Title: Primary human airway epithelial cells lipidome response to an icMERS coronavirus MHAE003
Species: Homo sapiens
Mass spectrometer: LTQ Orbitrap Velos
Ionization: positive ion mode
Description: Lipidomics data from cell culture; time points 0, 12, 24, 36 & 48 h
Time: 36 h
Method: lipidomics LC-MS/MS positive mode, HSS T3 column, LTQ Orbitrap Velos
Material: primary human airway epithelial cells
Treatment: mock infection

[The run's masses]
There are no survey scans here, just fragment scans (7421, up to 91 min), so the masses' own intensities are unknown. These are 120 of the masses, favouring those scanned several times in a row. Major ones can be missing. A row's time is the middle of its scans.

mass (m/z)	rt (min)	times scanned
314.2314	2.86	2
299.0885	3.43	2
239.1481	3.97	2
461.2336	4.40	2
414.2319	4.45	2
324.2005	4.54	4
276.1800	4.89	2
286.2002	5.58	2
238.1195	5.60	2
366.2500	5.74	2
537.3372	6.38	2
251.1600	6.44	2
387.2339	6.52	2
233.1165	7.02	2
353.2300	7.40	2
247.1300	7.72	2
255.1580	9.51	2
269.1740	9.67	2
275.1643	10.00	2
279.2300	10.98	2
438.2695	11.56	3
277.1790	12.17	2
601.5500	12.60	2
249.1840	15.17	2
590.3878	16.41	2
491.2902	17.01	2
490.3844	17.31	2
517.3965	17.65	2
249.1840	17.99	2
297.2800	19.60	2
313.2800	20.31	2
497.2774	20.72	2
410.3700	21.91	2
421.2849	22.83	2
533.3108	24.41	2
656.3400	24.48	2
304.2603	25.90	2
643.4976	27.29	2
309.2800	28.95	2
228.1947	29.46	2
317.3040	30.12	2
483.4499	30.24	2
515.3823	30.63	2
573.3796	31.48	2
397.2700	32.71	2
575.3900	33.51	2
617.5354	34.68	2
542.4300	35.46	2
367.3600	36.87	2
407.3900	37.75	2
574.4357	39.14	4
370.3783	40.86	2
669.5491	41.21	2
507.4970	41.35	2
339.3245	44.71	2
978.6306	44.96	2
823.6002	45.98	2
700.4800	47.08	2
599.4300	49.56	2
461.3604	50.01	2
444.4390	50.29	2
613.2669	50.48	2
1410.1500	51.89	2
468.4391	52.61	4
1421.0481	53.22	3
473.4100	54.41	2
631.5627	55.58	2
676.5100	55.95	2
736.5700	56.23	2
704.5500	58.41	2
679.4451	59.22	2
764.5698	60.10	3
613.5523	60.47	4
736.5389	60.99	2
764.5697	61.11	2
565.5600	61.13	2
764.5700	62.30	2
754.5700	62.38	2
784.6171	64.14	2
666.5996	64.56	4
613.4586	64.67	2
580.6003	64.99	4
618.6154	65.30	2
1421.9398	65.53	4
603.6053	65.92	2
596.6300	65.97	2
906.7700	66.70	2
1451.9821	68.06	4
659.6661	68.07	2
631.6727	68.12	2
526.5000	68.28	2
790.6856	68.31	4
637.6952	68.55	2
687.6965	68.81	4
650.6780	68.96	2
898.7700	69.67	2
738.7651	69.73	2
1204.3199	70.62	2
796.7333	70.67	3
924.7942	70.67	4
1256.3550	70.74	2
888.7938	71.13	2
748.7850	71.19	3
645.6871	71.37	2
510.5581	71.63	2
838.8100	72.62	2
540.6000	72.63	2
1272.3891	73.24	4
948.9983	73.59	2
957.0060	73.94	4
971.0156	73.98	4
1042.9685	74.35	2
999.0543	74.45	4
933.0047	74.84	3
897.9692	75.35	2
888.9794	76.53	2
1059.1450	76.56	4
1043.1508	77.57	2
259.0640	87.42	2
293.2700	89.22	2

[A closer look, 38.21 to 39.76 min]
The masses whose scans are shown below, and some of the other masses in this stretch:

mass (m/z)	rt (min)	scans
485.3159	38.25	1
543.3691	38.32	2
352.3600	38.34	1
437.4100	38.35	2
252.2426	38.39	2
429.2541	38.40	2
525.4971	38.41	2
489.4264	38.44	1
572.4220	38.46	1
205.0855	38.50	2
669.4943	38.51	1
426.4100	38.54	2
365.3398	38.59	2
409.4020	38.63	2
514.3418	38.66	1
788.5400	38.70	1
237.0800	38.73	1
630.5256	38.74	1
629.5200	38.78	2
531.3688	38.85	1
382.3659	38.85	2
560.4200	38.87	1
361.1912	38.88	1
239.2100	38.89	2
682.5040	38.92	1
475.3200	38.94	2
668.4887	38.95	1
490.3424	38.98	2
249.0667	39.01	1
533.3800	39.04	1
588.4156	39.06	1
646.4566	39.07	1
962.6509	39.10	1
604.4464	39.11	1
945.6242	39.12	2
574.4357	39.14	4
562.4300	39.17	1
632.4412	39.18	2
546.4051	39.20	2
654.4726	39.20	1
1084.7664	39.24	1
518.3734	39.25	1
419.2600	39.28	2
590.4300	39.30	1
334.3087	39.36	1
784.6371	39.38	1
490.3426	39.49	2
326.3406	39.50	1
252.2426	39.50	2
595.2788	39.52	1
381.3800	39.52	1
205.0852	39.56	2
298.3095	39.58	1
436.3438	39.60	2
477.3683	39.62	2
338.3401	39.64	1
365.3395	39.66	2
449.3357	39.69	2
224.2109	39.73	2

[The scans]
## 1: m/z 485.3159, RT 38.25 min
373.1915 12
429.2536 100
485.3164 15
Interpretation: Tentative composition C30H46O3P+. Confidence 0.60.
Peak formulas, by exact mass: 373.1915 C22H30O3P+ loss of C8H16 | 429.2536 C26H38O3P+ loss of C4H8 | 485.3164 precursor

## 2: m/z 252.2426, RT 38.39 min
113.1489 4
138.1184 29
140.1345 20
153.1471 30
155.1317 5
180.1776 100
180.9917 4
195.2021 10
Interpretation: Composition C15H30N3+; not identified further. This scan alone may not settle the call. Much of the strong signal is not assigned to this ion.

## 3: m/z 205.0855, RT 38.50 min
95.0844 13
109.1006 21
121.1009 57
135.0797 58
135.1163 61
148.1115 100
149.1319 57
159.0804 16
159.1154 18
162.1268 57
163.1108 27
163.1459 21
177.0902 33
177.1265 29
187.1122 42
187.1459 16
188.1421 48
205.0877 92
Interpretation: Tentative composition C12H13O3+. This scan alone may not settle the call.

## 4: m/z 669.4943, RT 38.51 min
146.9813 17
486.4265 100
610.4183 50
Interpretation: Tentatively the lipid SM 30:1;O2 (C35H71N2O6P, [M+Na]+). Confidence 0.54.
Peak formulas, by exact mass: 146.9813 C2H5NaO4P+ | 610.4183 C32H62NNaO6P+ loss of C3H9N

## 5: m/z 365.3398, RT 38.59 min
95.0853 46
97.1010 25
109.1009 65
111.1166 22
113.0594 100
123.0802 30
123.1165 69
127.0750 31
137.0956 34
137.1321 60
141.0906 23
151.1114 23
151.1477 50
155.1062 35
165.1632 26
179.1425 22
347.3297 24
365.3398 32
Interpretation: Composition C24H45O2+; not identified further. Confidence 0.96.
Peak formulas, by exact mass: 95.0853 C7H11+ | 97.1010 C7H13+ | 109.1009 C8H13+ | 111.1166 C8H15+ | 113.0594 C6H9O2+ | 123.0802 C8H11O+ | 123.1165 C9H15+ | 127.0750 C7H11O2+ | 137.0956 C9H13O+ | 137.1321 C10H17+ | 141.0906 C8H13O2+ | 151.1114 C10H15O+ | 151.1477 C11H19+ | 155.1062 C9H15O2+ | 165.1632 C12H21+ | 179.1425 C12H19O+ loss of C12H26O | 347.3297 C24H43O+ loss of H2O | 365.3398 precursor

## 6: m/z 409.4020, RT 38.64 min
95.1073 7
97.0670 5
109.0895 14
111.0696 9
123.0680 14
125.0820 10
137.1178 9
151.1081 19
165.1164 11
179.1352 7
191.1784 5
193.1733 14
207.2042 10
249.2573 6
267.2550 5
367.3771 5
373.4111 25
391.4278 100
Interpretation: Composition C27H53O2+; not identified further. This scan alone may not settle the call. Much of the strong signal is not assigned to this ion.

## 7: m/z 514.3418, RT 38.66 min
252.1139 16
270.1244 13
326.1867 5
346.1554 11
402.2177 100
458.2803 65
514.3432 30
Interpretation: Precursor loses C4H8 to 458.2803. Tentative formulas, best first: C31H49NO3P+, score 0.14.

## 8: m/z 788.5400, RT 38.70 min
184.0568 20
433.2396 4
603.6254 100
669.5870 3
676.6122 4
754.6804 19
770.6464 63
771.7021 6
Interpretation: Tentative composition C42H79NO10P+. Much of the strong signal is not assigned to this ion.

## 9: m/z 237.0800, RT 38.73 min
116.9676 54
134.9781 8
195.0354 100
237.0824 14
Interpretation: Reads as inorganic or metal-containing ion. Confidence 0.93.

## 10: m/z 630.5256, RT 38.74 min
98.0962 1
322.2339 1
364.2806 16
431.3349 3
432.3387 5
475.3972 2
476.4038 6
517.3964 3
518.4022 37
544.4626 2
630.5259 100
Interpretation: Tentative formulas, best first: C36H72NO7+, score 0.64. If C36H72NO7+: fragment formulas: 518.4022 C28H56NO7+, 475.3972 C27H55O6+, 431.3349 C24H47O6+.

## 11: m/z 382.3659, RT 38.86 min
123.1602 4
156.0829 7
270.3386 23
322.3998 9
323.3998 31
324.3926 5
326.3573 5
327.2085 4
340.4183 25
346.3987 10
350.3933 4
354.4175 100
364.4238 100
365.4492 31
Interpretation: Composition C24H48NO2+; not identified further. This scan alone may not settle the call. Much of the strong signal is not assigned to this ion.

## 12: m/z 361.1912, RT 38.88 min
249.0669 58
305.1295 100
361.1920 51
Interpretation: Ion C21H30O3P+, likely [M+H]+ of C21H29O3P; structure open. Confidence 0.70.
Peak formulas, by exact mass: 249.0669 C13H14O3P+ loss of C8H16 | 305.1295 C17H22O3P+ loss of C4H8 | 361.1920 precursor
Chance of each structure for C21H29O3P [M+H]+: CC(C)(C)c1ccc(OP(C)(=O)Oc2ccc(C(C)(C)C)cc2)cc1, p=0.20 | CC(C)(C)c1ccccc1OP(C)(=O)Oc1ccccc1C(C)(C)C (in silico), p=0.04 | not listed, p=0.76

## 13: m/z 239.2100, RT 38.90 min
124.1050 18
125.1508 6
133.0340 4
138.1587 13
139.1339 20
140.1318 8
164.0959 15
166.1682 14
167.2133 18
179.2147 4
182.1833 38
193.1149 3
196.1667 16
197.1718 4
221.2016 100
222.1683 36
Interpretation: Composition C14H27N2O+; not identified further. This scan alone may not settle the call. Much of the strong signal is not assigned to this ion.

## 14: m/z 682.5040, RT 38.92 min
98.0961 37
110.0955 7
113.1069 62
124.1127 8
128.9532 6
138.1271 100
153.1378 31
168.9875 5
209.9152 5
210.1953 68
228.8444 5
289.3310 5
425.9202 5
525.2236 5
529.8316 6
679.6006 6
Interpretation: Low-mass fragments fit 153.1378 C9H17N2+, 138.1271 C9H16N+, 124.1127 C8H14N+, 113.1069 C6H13N2+, 98.0961 C6H12N+.

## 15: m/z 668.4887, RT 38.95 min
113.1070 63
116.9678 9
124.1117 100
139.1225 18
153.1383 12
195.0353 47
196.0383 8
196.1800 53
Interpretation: Low-mass fragments fit 153.1383 C9H17N2+, 139.1225 C8H15N2+, 124.1117 C8H14N+, 113.1070 C6H13N2+.

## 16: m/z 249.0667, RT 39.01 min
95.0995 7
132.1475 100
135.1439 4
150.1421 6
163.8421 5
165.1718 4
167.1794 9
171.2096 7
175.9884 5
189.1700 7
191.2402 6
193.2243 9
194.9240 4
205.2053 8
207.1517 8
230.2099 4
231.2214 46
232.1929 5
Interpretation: No annotation.

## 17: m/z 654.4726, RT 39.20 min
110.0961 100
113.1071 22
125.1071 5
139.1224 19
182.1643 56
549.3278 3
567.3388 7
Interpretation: Low-mass fragments fit 139.1224 C8H15N2+, 125.1071 C7H13N2+, 113.1071 C6H13N2+, 110.0961 C7H12N+.

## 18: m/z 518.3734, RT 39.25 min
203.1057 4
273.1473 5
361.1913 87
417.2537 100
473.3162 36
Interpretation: Precursor loses C2H7N to 473.3162. Tentative formulas, best first: C31H53NO3P+, score 0.13.

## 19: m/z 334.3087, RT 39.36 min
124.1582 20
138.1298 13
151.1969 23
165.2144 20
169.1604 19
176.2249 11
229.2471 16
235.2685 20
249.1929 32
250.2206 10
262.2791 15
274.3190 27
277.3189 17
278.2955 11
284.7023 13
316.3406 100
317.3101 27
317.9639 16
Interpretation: Tentative composition C22H40NO+. Much of the strong signal is not assigned to this ion.

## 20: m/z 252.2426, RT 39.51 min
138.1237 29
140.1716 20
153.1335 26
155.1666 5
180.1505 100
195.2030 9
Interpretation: Tentative composition C15H30N3+. This scan alone may not settle the call.

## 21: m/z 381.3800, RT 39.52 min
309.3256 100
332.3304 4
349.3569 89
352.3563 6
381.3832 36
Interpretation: Tentative formulas, best first: C24H49N2O+, score 0.40.

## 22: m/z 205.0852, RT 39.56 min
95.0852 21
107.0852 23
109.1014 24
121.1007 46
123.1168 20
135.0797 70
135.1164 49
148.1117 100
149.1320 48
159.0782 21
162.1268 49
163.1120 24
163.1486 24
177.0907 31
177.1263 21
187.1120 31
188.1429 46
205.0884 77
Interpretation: Composition C12H13O3+; not identified further. This scan alone may not settle the call.

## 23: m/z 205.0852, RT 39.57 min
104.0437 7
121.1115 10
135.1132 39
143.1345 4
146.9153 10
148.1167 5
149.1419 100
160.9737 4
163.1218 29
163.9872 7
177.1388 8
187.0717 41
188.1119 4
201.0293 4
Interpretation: Composition C12H13O3+; not identified further. This scan alone may not settle the call. Much of the strong signal is not assigned to this ion.

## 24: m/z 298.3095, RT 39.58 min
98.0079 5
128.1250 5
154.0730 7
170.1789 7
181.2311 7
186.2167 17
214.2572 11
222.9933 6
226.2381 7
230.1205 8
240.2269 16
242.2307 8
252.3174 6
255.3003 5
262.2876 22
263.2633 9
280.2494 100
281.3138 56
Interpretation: Tentative composition C19H40NO+.

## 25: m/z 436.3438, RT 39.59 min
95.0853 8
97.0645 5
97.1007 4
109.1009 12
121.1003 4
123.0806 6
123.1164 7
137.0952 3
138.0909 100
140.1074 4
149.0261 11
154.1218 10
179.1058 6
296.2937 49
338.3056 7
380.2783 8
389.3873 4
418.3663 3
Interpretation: Low-mass fragments fit 123.1164 C9H15+, 123.0806 C8H11O+, 109.1009 C8H13+, 95.0853 C7H11+. Tentative formulas, best first: C23H50NO4S+, score 0.14.

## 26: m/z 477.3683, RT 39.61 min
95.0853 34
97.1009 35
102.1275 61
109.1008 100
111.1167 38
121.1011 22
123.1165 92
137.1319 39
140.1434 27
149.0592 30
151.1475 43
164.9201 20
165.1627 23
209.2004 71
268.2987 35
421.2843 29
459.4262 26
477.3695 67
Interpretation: Low-mass fragments fit 151.1475 C11H19+, 140.1434 C9H18N+, 137.1319 C10H17+, 123.1165 C9H15+, 121.1011 C9H13+, 111.1167 C8H15+, 109.1008 C8H13+, 102.1275 C6H16N+, 97.1009 C7H13+, 95.0853 C7H11+. Tentative formulas, best first: C28H49N2O4+, score 0.14.

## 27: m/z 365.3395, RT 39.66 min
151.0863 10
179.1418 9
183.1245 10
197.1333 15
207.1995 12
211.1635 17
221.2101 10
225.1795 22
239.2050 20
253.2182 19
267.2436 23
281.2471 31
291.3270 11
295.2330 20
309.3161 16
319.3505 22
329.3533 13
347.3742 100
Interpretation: Composition C24H45O2+; not identified further. This scan alone may not settle the call. Much of the strong signal is not assigned to this ion.

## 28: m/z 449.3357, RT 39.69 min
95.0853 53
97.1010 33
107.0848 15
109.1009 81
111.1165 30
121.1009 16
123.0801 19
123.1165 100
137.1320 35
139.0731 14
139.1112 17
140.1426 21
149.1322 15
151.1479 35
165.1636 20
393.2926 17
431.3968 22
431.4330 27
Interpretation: Low-mass fragments fit 165.1636 C12H21+, 151.1479 C11H19+, 149.1322 C11H17+, 140.1426 C9H18N+, 137.1320 C10H17+, 123.1165 C9H15+, 121.1009 C9H13+, 111.1165 C8H15+, 109.1009 C8H13+, 107.0848 C8H11+, 97.1010 C7H13+, 95.0853 C7H11+. Tentative formulas, best first: C26H45N2O4+, score 0.48.

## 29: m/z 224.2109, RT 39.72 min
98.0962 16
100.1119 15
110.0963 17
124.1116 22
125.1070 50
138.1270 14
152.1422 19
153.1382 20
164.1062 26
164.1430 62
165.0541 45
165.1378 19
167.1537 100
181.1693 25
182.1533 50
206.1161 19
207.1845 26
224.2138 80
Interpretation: Tentative composition C13H26N3+. The call may need more than this one scan. Confidence 0.79.
Peak formulas, by exact mass: 98.0962 C6H12N+ loss of C7H14N2 | 100.1119 C6H14N+ loss of C7H12N2 | 110.0963 C7H12N+ loss of C6H14N2 | 124.1116 C8H14N+ loss of C5H12N2 | 125.1070 C7H13N2+ loss of C6H13N | 138.1270 C9H16N+ loss of C4H10N2 | 152.1422 C10H18N+ loss of C3H8N2 | 153.1382 C9H17N2+ loss of C4H9N | 164.1430 C11H18N+ loss of C2H8N2 | 165.1378 C10H17N2+ loss of C3H9N | 167.1537 C10H19N2+ loss of C3H7N | 181.1693 C11H21N2+ loss of C2H5N | 207.1845 C13H23N2+ loss of NH3 | 224.2138 precursor

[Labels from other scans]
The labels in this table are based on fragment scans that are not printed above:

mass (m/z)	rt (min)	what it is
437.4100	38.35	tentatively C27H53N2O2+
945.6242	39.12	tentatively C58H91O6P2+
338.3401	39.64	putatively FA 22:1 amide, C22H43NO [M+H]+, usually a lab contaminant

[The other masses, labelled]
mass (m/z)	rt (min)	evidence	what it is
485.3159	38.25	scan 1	tentatively C30H46O3P+
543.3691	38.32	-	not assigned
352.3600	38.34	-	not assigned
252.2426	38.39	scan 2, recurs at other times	probably C15H30N3+ (the spectrum may be mixed) (perhaps background, or a peak's tail)
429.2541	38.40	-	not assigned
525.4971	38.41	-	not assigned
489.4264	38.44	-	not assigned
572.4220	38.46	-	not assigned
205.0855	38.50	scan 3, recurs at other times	tentatively C12H13O3+ (perhaps background, or a peak's tail)
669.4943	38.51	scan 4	tentatively SM 30:1;O2, C35H71N2O6P [M+Na]+
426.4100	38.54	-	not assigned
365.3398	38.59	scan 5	C24H45O2+
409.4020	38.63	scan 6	probably C27H53O2+ (the spectrum may be mixed)
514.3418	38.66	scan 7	not assigned
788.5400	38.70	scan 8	tentatively C42H79NO10P+ (the spectrum may be mixed)
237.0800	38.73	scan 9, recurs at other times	probably an inorganic or metal-containing ion (perhaps background, or a peak's tail)
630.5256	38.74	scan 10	not assigned
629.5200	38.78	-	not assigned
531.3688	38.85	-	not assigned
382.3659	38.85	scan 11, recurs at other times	probably C24H48NO2+ (the spectrum may be mixed) (perhaps background, or a peak's tail)
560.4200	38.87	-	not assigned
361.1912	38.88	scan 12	probably C21H29O3P [M+H]+
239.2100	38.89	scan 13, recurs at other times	probably C14H27N2O+ (the spectrum may be mixed) (perhaps background, or a peak's tail)
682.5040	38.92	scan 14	not assigned
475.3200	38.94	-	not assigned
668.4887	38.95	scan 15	not assigned
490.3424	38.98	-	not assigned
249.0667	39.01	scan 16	not assigned
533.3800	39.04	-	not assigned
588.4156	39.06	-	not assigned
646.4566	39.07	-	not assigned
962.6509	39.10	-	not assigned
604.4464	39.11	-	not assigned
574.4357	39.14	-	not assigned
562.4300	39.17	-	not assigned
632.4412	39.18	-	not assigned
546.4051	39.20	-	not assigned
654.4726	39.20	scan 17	not assigned
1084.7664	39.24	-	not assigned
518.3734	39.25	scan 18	not assigned
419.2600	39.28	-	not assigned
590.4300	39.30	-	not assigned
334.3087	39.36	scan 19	tentatively C22H40NO+ (the spectrum may be mixed)
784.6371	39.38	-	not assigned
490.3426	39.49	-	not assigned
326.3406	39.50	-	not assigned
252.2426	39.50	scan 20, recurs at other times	tentatively C15H30N3+ (perhaps background, or a peak's tail)
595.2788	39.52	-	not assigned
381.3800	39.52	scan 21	not assigned
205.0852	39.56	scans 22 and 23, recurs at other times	probably C12H13O3+ (perhaps background, or a peak's tail)
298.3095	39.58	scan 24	tentatively C19H40NO+
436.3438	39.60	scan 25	not assigned
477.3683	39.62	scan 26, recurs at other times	not assigned (perhaps background, or a peak's tail)
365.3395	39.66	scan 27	probably C24H45O2+ (the spectrum may be mixed)
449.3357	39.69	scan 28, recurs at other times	not assigned (perhaps background, or a peak's tail)
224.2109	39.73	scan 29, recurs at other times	tentatively C13H26N3+ (perhaps background, or a peak's tail)